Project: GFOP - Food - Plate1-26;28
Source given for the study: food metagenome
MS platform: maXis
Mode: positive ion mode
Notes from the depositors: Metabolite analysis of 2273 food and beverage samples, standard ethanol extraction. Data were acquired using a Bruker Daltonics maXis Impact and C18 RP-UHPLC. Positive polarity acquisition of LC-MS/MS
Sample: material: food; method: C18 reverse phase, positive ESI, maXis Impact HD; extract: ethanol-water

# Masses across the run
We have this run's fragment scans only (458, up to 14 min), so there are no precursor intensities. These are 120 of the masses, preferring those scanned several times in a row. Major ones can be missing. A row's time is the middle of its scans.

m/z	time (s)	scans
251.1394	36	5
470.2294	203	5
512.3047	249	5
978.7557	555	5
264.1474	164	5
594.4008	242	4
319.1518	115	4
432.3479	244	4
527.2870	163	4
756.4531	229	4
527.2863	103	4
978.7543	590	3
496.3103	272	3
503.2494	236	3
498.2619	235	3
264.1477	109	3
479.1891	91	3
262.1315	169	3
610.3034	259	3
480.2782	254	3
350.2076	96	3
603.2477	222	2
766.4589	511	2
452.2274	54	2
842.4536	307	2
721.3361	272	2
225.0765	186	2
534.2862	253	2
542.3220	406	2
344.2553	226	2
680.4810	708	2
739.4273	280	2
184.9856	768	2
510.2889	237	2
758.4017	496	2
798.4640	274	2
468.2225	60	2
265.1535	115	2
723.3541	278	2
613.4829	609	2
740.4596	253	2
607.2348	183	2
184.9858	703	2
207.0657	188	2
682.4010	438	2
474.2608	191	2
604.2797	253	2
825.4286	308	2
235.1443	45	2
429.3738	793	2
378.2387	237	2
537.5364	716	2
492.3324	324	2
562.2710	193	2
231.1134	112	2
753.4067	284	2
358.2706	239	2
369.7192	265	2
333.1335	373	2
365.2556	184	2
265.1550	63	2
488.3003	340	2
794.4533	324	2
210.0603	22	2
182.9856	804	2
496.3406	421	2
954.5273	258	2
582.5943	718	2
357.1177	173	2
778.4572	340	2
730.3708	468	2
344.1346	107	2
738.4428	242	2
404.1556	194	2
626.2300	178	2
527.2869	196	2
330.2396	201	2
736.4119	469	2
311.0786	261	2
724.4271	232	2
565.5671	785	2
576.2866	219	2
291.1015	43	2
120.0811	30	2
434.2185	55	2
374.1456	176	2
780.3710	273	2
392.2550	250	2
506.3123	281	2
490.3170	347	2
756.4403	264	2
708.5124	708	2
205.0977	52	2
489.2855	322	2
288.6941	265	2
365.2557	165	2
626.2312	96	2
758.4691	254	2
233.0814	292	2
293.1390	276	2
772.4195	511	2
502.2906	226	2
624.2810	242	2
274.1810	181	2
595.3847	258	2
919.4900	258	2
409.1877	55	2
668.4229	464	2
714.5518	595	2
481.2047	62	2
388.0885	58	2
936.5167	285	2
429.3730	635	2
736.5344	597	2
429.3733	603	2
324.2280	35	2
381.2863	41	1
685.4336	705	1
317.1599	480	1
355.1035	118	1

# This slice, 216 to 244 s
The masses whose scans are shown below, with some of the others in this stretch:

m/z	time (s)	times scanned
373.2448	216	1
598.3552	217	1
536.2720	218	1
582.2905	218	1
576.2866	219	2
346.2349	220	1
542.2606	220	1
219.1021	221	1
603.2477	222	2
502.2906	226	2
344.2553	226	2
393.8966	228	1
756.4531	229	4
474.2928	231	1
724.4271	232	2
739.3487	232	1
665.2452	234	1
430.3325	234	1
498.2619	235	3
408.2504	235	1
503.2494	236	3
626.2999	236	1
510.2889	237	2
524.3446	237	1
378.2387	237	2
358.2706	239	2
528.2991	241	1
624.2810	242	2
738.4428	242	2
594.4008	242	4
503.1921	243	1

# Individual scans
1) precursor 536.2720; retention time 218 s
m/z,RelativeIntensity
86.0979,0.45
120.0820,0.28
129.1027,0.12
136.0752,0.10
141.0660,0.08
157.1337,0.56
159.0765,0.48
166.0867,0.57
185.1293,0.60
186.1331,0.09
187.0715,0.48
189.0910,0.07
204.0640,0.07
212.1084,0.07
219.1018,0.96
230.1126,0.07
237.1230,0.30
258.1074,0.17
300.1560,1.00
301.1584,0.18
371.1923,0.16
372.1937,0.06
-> Best ion formula, uncertain: C25H38N5O8+. (p = 0.51).
Fragment ions:
  120.0820: C8H10N+
  129.1027: C6H13N2O+
  141.0660: C6H9N2O2+
  157.1337: C8H17N2O+
  159.0765: C6H11N2O3+
  166.0867: C9H12NO2+
  185.1293: C9H17N2O2+
  187.0715: C7H11N2O4+
  189.0910: C12H13O2+
  212.1084: C14H14NO+
  219.1018: C13H15O3+
  237.1230: C10H15N5O2+•
  300.1560: C13H22N3O5+
  371.1923: C16H27N4O6+

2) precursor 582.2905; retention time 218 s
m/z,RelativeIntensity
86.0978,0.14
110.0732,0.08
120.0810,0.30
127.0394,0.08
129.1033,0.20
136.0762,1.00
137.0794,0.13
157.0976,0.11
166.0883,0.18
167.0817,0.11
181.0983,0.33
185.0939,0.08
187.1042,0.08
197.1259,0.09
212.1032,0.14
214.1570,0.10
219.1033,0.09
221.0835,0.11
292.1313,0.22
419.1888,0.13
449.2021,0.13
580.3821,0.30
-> Fragments with one fitting formula: 136.0762 C8H10NO+, 129.1033 C6H13N2O+, 127.0394 C6H7O3+, 120.0810 C8H10N+. Often a marker: 136.0762 (tyrosine immonium), 120.0810 (phenylalanine immonium); isomers are possible.

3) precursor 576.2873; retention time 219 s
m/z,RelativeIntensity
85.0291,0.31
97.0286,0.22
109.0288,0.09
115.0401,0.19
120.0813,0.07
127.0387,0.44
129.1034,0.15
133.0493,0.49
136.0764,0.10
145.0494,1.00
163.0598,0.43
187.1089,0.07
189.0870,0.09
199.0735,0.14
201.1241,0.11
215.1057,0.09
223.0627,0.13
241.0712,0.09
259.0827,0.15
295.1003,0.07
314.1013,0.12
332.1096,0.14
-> Likely formula C23H42O15 ([M+NH4]+, ion C23H46NO15+). (p = 0.97).
Fragment ions:
  85.0291: C4H5O2+
  97.0286: C5H5O2+
  109.0288: C6H5O2+
  115.0401: C5H7O3+
  127.0387: C6H7O3+
  133.0493: C5H9O4+
  145.0494: C6H9O4+
  163.0598: C6H11O5+
  223.0627: C14H9NO2+•
  241.0712: C11H13O6+
  259.0827: C11H15O7+
  314.1013: C14H18O8+•

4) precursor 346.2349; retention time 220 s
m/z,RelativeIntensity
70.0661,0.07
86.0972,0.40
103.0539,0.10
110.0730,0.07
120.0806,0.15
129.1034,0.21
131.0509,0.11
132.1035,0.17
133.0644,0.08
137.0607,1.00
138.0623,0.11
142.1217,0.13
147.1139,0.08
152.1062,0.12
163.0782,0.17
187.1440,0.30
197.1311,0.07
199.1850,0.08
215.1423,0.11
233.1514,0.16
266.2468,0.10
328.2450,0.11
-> [M+H]+ of C16H31N3O5; a weak lead is Thr-Leu-Ile, CCC(C)C(NC(=O)C(CC(C)C)NC(=O)C(N)C(C)O)C(=O)O or something close to it. This scan alone may not settle the call. (p = 0.50).
Fragment ions:
  70.0661: C4H8N+
  86.0972: C5H12N+
  103.0539: C8H7+
  120.0806: C8H10N+
  129.1034: C6H13N2O+
  133.0644: C9H9O+
  137.0607: C8H9O2+
  147.1139: C6H15N2O2+
  187.1440: C9H19N2O2+
  215.1423: C13H17N3+•
  233.1514: C10H21N2O4+

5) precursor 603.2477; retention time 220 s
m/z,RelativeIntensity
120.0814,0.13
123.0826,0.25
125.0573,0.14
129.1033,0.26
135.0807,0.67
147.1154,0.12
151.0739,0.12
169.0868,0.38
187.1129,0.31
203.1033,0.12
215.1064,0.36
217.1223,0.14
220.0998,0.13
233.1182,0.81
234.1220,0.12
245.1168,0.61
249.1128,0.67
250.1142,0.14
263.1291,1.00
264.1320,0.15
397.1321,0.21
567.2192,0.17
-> Fragments with one fitting formula: 129.1033 C6H13N2O+, 120.0814 C8H10N+.

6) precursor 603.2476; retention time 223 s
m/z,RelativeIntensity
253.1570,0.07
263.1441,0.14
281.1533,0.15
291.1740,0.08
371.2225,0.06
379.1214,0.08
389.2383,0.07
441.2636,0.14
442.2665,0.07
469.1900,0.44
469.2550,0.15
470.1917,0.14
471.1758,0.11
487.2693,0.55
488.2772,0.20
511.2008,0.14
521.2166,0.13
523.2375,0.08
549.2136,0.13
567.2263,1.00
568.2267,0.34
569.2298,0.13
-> Precursor loses 2 H2O to 567.2263.

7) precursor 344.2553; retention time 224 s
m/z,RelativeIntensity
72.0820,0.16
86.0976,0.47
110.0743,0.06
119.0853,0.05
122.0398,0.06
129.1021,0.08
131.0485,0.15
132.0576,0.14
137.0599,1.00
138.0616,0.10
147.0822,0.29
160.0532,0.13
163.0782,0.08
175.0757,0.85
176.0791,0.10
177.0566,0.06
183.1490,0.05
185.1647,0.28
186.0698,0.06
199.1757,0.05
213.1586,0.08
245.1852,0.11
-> Likely formula C17H33N3O4 ([M+H]+, ion C17H34N3O4+). This scan alone may not settle the call. (p = 0.92).
Fragment ions:
  72.0820: C4H10N+
  86.0976: C5H12N+
  119.0853: C9H11+
  129.1021: C6H13N2O+
  131.0485: C7H5N3+•
  132.0576: C9H8O+•
  137.0599: C8H9O2+
  160.0532: C10H8O2+•
  175.0757: C11H11O2+
  183.1490: C10H19N2O+
  185.1647: C10H21N2O+

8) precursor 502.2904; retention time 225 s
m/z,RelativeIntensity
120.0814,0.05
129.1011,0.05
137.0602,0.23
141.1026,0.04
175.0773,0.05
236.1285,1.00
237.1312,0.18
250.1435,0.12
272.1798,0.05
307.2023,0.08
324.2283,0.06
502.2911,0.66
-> Likely formula C27H39N3O6 ([M+H]+, ion C27H40N3O6+). (p = 0.90). Class: Phenols.
Fragment ions:
  120.0814: C8H10N+
  137.0602: C8H9O2+
  141.1026: C7H13N2O+
  236.1285: C13H18NO3+
  250.1435: C14H20NO3+
  307.2023: C17H27N2O3+
  324.2283: C17H30N3O3+
  502.2911: C27H40N3O6+ precursor
Ranked candidates for C27H39N3O6 [M+H]+:
  COc1cc(CCC(=O)NCCCCNCCCNC(=O)CCc2ccc(O)c(OC)c2)ccc1O (in silico), p=0.16
  COc1ccc(CCC(=O)NCCCCNCCCNC(=O)CCc2ccc(OC)c(O)c2)cc1O (in silico), p=0.03
  something else, p=0.81

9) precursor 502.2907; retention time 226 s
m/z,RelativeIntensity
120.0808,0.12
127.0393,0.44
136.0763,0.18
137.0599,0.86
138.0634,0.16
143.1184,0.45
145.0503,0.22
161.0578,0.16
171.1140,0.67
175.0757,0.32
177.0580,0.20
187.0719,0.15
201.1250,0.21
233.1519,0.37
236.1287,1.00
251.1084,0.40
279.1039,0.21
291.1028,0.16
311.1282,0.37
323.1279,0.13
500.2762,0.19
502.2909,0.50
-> Likely formula C27H39N3O6 ([M+H]+, ion C27H40N3O6+). (p = 0.93). Class: Phenols. This scan alone may not settle the call.
Fragment ions:
  120.0808: C8H10N+
  127.0393: C6H7O3+
  136.0763: C8H10NO+
  137.0599: C8H9O2+
  143.1184: C7H15N2O+
  145.0503: C6H9O4+
  171.1140: C8H15N2O2+
  175.0757: C11H11O2+
  177.0580: C13H7N+•
  187.0719: C7H11N2O4+
  201.1250: C9H17N2O3+
  236.1287: C13H18NO3+
  251.1084: C17H15O2+
  311.1282: C19H19O4+
  502.2909: C27H40N3O6+ precursor
Ranked candidates for C27H39N3O6 [M+H]+:
  COc1cc(CCC(=O)NCCCCNCCCNC(=O)CCc2ccc(O)c(OC)c2)ccc1O (in silico), p=0.14
  COc1ccc(CCC(=O)NCCCCNCCCNC(=O)CCc2ccc(OC)c(O)c2)cc1O (in silico), p=0.03
  something else, p=0.83

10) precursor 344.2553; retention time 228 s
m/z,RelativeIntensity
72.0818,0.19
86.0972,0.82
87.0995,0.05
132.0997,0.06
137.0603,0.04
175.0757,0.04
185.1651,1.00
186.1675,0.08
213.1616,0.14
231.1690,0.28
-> Likely formula C17H33N3O4 ([M+H]+, ion C17H34N3O4+). (p = 0.97). Class: Polypeptides.
Fragment ions:
  72.0818: C4H10N+
  86.0972: C5H12N+
  137.0603: C8H9O2+
  175.0757: C11H11O2+
  185.1651: C10H21N2O+
  213.1616: C11H21N2O2+
Ranked candidates for C17H33N3O4 [M+H]+:
  Val-Ile-Ile, CCC(C)C(NC(=O)C(NC(=O)C(N)C(C)C)C(C)CC)C(=O)O, p=0.06
  Val-Ile-Leu, CCC(C)C(NC(=O)C(N)C(C)C)C(=O)NC(CC(C)C)C(=O)O, p=0.04
  Val-Leu-Ile, CCC(C)C(NC(=O)C(CC(C)C)NC(=O)C(N)C(C)C)C(=O)O, p=0.03
  something else, p=0.87

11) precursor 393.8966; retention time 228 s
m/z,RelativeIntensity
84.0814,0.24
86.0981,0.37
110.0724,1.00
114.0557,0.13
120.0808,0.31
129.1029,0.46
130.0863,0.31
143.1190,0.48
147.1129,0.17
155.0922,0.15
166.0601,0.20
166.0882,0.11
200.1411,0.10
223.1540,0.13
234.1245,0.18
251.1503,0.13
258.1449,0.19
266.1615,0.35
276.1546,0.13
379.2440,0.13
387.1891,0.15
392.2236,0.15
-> Fragments with one fitting formula: 147.1129 C6H15N2O2+, 143.1190 C7H15N2O+, 129.1029 C6H13N2O+, 120.0808 C8H10N+, 114.0557 C5H8NO2+, 84.0814 C5H10N+. Often a marker: 120.0808 (phenylalanine immonium), 84.0814 (lysine or pipecolate immonium); isomers are possible.

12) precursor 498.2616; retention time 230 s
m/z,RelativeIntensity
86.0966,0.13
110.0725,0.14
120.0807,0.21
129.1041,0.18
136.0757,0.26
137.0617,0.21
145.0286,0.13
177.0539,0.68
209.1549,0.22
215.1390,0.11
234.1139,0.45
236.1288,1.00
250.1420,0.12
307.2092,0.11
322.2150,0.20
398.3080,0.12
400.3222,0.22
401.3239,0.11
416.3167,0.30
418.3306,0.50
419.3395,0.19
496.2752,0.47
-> Best ion formula, uncertain: C27H36N3O6+. (p = 0.55).
Fragment ions:
  86.0966: C5H12N+
  110.0725: C5H8N3+
  120.0807: C8H10N+
  136.0757: C8H10NO+
  145.0286: C9H5O2+
  177.0539: C8H7N3O2+•
  209.1549: C13H21O2+
  215.1390: C10H19N2O3+
  234.1139: C13H16NO3+
  236.1288: C13H18NO3+
Ranked candidates for C27H35N3O6 [M+H]+:
  Di-feruloyl-spermidine, COc1cc(C=CC(=O)NCCCCNCCCNC(=O)C=Cc2ccc(O)c(OC)c2)ccc1O, p=0.15
  COc1cc(C=CC(=O)NCCCCN(CCCN)C(=O)C=Cc2ccc(O)c(OC)c2)ccc1O, p=0.05
  something else, p=0.80

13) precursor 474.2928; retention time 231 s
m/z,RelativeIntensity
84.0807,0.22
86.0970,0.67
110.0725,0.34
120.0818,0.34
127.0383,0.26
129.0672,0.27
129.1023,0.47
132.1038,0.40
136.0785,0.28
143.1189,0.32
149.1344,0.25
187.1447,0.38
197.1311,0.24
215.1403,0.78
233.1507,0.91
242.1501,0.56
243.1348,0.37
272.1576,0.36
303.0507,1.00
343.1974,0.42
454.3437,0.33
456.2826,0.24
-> Best ion formula, uncertain: C21H40N5O7+. (p = 0.57).
Fragment ions:
  84.0807: C5H10N+
  86.0970: C5H12N+
  110.0725: C5H8N3+
  120.0818: C8H10N+
  127.0383: C4H5N3O2+•
  129.0672: C5H9N2O2+
  129.1023: C6H13N2O+
  143.1189: C7H15N2O+
  187.1447: C9H19N2O2+
  215.1403: C10H19N2O3+
  233.1507: C10H21N2O4+
  242.1501: C11H20N3O3+
  243.1348: C11H19N2O4+
  272.1576: C7H22N5O6+
  343.1974: C15H27N4O5+
  456.2826: C21H38N5O6+ loss of H2O

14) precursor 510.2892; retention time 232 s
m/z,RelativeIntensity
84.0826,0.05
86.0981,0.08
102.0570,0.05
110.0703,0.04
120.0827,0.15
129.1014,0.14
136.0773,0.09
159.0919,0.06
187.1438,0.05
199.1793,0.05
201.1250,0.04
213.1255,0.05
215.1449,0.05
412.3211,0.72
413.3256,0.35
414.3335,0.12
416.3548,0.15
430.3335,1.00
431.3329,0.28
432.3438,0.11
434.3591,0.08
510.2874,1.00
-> Best ion formula, uncertain: C27H44NO6S+. This scan alone may not settle the call. (p = 0.70).
Fragment ions:
  215.1449: C15H19O+
  412.3211: C27H42NO2+ loss of H2O4S
  430.3335: C27H44NO3+ loss of SO3
  510.2874: C27H44NO6S+ precursor

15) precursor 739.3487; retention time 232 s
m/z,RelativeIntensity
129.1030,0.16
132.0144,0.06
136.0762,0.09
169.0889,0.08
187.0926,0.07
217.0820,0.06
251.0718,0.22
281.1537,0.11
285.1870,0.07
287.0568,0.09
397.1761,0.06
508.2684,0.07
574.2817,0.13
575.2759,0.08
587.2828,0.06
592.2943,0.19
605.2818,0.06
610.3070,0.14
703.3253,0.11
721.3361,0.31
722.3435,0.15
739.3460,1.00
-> Precursor loses C5H7NO3 to 610.3070. Fragments with one fitting formula: 136.0762 C8H10NO+, 129.1030 C6H13N2O+. Often a marker: 136.0762 (tyrosine immonium); isomers are possible. Candidate ion formulas, none certain: C39H51N2O12+, score 0.17; C43H48N4NaO6+, score 0.13.

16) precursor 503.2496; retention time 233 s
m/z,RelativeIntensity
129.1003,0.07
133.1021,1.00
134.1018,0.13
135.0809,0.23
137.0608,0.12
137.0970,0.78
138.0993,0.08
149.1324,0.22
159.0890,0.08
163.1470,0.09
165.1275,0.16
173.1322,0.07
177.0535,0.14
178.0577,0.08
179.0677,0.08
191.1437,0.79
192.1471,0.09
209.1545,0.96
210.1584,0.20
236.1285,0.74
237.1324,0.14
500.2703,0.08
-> Likely formula C24H38O11 ([M+H]+, ion C24H39O11+). (p = 0.94). Class: Fatty Acyls.
Fragment ions:
  133.1021: C10H13+
  135.0809: C9H11O+
  137.0608: C8H9O2+
  137.0970: C9H13O+
  149.1324: C11H17+
  165.1275: C11H17O+
  173.1322: C13H17+
  191.1437: C13H19O+
  209.1545: C13H21O2+
Ranked candidates for C24H38O11 [M+H]+:
  Eriojaposide A, CC1=CC(=O)CC(C)(C)C1C=CC(C)OC1OC(COC2OCC(O)C(O)C2O)C(O)C(O)C1O, p=0.27
  CC1=CC(=O)CC(C)(C)C1C=CC(C)OC1OC(COC2OC(CO)C(O)C2O)C(O)C(O)C1O, p=0.10
  3-Oxo-alpha-ionol 9-[apiosyl-(1->6)-glucoside], CC1=CC(=O)CC(C)(C)C1C=CC(C)OC1OC(COC2OCC(O)(CO)C2O)C(O)C(O)C1O, p=0.08
  something else, p=0.55

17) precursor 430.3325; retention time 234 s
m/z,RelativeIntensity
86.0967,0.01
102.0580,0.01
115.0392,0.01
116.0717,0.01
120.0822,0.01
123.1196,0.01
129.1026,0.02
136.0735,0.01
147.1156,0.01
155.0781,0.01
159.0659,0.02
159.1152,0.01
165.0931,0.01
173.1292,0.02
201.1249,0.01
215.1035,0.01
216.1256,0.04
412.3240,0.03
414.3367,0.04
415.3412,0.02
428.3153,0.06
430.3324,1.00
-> Best ion formula, uncertain: C27H44NO3+.

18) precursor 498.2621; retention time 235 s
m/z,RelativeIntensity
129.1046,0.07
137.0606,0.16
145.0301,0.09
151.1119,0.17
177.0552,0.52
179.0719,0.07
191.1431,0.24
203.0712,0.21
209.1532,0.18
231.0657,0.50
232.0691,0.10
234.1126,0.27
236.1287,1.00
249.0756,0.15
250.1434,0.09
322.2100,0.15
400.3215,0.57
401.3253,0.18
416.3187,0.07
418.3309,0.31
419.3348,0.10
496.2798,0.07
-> No confident match or formula.

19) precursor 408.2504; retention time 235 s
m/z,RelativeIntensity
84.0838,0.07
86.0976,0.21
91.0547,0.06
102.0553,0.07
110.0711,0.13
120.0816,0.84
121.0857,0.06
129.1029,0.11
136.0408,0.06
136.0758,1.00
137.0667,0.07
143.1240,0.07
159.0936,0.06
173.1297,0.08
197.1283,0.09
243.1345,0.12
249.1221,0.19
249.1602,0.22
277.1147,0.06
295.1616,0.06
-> Likely formula C21H33N3O5 ([M+H]+, ion C21H34N3O5+). This scan alone may not settle the call. (p = 0.90).
Fragment ions:
  86.0976: C5H12N+
  91.0547: C7H7+
  102.0553: C4H8NO2+
  110.0711: C5H8N3+
  120.0816: C8H10N+
  129.1029: C6H13N2O+
  136.0408: C7H6NO2+
  136.0758: C8H10NO+
  173.1297: C8H17N2O2+
  197.1283: C10H17N2O2+
  243.1345: C11H19N2O4+
  249.1602: C14H21N2O2+
Ranked candidates for C21H33N3O5 [M+H]+:
  Tyr-Leu-Leu, CC(C)CC(NC(=O)C(CC(C)C)NC(=O)C(N)Cc1ccc(O)cc1)C(=O)O, p=0.16
  Neurotensin 11-13, CCC(C)C(NC(=O)C(N)Cc1ccc(O)cc1)C(=O)NC(CC(C)C)C(=O)O, p=0.10
  Tyr-Leu-Ile, CCC(C)C(NC(=O)C(CC(C)C)NC(=O)C(N)Cc1ccc(O)cc1)C(=O)O, p=0.04
  something else, p=0.70

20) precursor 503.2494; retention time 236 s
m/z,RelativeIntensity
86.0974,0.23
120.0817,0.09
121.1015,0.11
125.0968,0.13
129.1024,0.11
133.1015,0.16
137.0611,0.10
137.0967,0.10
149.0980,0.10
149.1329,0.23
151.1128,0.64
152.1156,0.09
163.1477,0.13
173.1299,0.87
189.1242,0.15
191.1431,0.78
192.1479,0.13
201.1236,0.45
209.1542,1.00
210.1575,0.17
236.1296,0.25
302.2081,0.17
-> Fragments with one fitting formula: 151.1128 C10H15O+, 149.1329 C11H17+, 137.0967 C9H13O+, 133.1015 C10H13+, 125.0968 C8H13O+, 121.1015 C9H13+, 120.0817 C8H10N+, 86.0974 C5H12N+. Often a marker: 86.0974 (leucine or isoleucine immonium); isomers are possible.

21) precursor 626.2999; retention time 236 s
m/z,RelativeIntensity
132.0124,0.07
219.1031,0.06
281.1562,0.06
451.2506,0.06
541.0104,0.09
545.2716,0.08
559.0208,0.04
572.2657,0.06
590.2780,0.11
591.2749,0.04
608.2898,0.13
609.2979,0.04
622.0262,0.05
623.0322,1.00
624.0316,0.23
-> Precursor loses H2O to 608.2898, 2 H2O to 590.2780.

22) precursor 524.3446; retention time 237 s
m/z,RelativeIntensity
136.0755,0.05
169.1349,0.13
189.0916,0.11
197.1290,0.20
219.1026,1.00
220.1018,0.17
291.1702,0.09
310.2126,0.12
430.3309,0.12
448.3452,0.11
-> Likely formula C26H45N5O6 ([M+H]+, ion C26H46N5O6+). (p = 0.84). Class: Polypeptides. This scan alone may not settle the call.
Fragment ions:
  136.0755: C8H10NO+
  169.1349: C9H17N2O+
  189.0916: C12H13O2+
  197.1290: C10H17N2O2+
  219.1026: C13H15O3+
  310.2126: C16H28N3O3+
Ranked candidates for C26H45N5O6 [M+H]+:
  CC(C)CC(NC(=O)C(N)C(C)C)C(=O)N1CCCC1C(=O)NC(C(=O)N1CCCC1C(=O)O)C(C)C, p=0.48
  CCC(C)C(NC(=O)C(N)C(C)C)C(=O)N1CCCC1C(=O)NC(C(=O)N1CCCC1C(=O)O)C(C)C (in silico), p=0.03
  something else, p=0.49

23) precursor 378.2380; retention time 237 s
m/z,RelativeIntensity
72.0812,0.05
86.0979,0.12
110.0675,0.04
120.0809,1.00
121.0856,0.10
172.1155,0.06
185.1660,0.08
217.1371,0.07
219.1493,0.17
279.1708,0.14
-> Likely formula C20H31N3O4 ([M+H]+, ion C20H32N3O4+). (p = 0.98).
Fragment ions:
  72.0812: C4H10N+
  120.0809: C8H10N+
  185.1660: C10H21N2O+
  219.1493: C13H19N2O+
  279.1708: C15H23N2O3+ loss of C5H9NO
Ranked candidates for C20H31N3O4 [M+H]+:
  Phe-Val-Ile, CCC(C)C(NC(=O)C(NC(=O)C(N)Cc1ccccc1)C(C)C)C(=O)O, p=0.05
  Phe-Leu-Val, CC(C)CC(NC(=O)C(N)Cc1ccccc1)C(=O)NC(C(=O)O)C(C)C, p=0.05
  Phe-Ile-Val, CCC(C)C(NC(=O)C(N)Cc1ccccc1)C(=O)NC(C(=O)O)C(C)C, p=0.04
  something else, p=0.86

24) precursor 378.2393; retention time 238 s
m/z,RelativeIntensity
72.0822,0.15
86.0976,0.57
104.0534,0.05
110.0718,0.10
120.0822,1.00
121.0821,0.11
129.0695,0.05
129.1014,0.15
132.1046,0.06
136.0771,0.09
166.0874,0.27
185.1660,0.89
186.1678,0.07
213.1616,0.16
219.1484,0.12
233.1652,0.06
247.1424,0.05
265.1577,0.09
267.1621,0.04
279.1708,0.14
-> Likely formula C20H31N3O4 ([M+H]+, ion C20H32N3O4+). (p = 0.98). Class: Polypeptides.
Fragment ions:
  86.0976: C5H12N+
  110.0718: C5H8N3+
  120.0822: C8H10N+
  129.0695: C10H9+
  136.0771: C8H10NO+
  166.0874: C9H12NO2+
  185.1660: C10H21N2O+
  213.1616: C11H21N2O2+
  233.1652: C14H21N2O+
  279.1708: C15H23N2O3+ loss of C5H9NO
Ranked candidates for C20H31N3O4 [M+H]+:
  Val-Leu-Phe, CC(C)CC(NC(=O)C(N)C(C)C)C(=O)NC(Cc1ccccc1)C(=O)O, p=0.19
  Val-Ile-Phe, CCC(C)C(NC(=O)C(N)C(C)C)C(=O)NC(Cc1ccccc1)C(=O)O, p=0.08
  something else, p=0.73

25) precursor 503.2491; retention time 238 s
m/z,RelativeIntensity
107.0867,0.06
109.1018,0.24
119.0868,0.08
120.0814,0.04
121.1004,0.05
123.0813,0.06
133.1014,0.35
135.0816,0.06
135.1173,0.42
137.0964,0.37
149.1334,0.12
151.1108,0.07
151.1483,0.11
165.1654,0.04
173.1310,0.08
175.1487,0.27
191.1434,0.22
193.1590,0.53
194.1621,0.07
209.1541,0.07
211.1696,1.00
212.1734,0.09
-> Level 3: related to the [M+H]+ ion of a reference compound, CC1=CC(=O)CC(C)(C)C1CCC(C)OC1OC(COC2OCC(O)C(O)C2O)C(O)C(O)C1O, with -H2 (-2.0157 Da). So [M+H]+ of C24H38O11. The formula is firmer than the structure.
Fragment ions:
  107.0867: C8H11+
  109.1018: C8H13+
  119.0868: C9H11+
  123.0813: C8H11O+
  133.1014: C10H13+
  135.0816: C9H11O+
  135.1173: C10H15+
  137.0964: C9H13O+
  149.1334: C11H17+
  151.1483: C11H19+
  165.1654: C12H21+
  175.1487: C13H19+
  191.1434: C13H19O+
  193.1590: C13H21O+
  209.1541: C13H21O2+
  211.1696: C13H23O2+

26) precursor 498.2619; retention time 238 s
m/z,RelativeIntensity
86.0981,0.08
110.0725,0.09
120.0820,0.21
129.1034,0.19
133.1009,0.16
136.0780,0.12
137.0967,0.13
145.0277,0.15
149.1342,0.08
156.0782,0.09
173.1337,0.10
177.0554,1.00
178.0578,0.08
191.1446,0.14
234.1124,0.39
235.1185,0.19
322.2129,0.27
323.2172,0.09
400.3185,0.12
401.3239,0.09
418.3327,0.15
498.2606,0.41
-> Tentatively Di-feruloyl-spermidine, COc1cc(C=CC(=O)NCCCCNCCCNC(=O)C=Cc2ccc(O)c(OC)c2)ccc1O (C27H35N3O6, [M+H]+). (p = 0.55).
Fragment ions:
  110.0725: C5H8N3+
  120.0820: C8H10N+
  129.1034: C6H13N2O+
  133.1009: C10H13+
  137.0967: C9H13O+
  156.0782: C6H10N3O2+
  173.1337: C13H17+
  177.0554: C10H9O3+
  191.1446: C13H19O+
  234.1124: C13H16NO3+
  322.2129: C17H28N3O3+
  498.2606: C27H36N3O6+ precursor
Ranked candidates for C27H35N3O6 [M+H]+:
  Di-feruloyl-spermidine, COc1cc(C=CC(=O)NCCCCNCCCNC(=O)C=Cc2ccc(O)c(OC)c2)ccc1O, p=0.55
  COc1cc(C=CC(=O)NCCCCN(CCCN)C(=O)C=Cc2ccc(O)c(OC)c2)ccc1O, p=0.11
  COc1cc(C=CC(=O)NCCCN(CCCCN)C(=O)C=Cc2ccc(O)c(OC)c2)ccc1O, p=0.08
  COc1cc(C=CC(=O)N(CCCCNCCCN)C(=O)C=Cc2ccc(O)c(OC)c2)ccc1O, p=0.05
  something else, p=0.21

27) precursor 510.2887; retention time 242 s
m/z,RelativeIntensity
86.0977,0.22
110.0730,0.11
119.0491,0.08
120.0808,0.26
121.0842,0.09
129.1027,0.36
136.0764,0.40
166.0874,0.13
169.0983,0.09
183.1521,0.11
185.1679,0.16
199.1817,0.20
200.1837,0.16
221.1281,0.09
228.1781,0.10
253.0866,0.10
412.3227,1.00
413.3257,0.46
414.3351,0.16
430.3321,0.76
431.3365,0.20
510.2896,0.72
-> Best ion formula, uncertain: C27H44NO6S+. (p = 0.71).
Fragment ions:
  86.0977: C5H12N+
  119.0491: C8H7O+
  120.0808: C8H10N+
  136.0764: C8H10NO+
  166.0874: C9H12NO2+
  228.1781: C13H26NS+
  253.0866: C16H13O3+
  412.3227: C27H42NO2+ loss of H2O4S
  430.3321: C27H44NO3+ loss of SO3
  510.2896: C27H44NO6S+ precursor

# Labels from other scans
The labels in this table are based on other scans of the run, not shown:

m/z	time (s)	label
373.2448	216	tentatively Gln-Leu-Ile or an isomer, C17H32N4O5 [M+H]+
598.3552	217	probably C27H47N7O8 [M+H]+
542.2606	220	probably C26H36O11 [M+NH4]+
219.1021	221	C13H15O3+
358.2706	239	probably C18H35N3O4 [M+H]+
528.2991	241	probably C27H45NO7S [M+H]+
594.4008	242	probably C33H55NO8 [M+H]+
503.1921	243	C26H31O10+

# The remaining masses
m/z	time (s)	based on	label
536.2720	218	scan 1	tentatively C25H38N5O8+
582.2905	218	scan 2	not assigned
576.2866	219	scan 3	probably C23H42O15 [M+NH4]+
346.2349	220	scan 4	tentatively Thr-Leu-Ile or an isomer, C16H31N3O5 [M+H]+
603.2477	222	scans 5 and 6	not assigned
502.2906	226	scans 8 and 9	probably C27H39N3O6 [M+H]+
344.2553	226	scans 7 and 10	probably C17H33N3O4 [M+H]+
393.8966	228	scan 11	not assigned
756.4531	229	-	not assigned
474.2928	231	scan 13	tentatively C21H40N5O7+
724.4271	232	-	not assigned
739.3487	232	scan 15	not assigned
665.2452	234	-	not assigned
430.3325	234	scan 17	tentatively C27H44NO3+
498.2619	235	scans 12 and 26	tentatively Di-feruloyl-spermidine, C27H35N3O6 [M+H]+
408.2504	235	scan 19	probably C21H33N3O5 [M+H]+
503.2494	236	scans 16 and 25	probably C24H38O11 [M+H]+
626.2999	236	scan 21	not assigned
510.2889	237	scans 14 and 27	tentatively C27H44NO6S+
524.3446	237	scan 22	probably C26H45N5O6 [M+H]+
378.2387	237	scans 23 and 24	probably C20H31N3O4 [M+H]+
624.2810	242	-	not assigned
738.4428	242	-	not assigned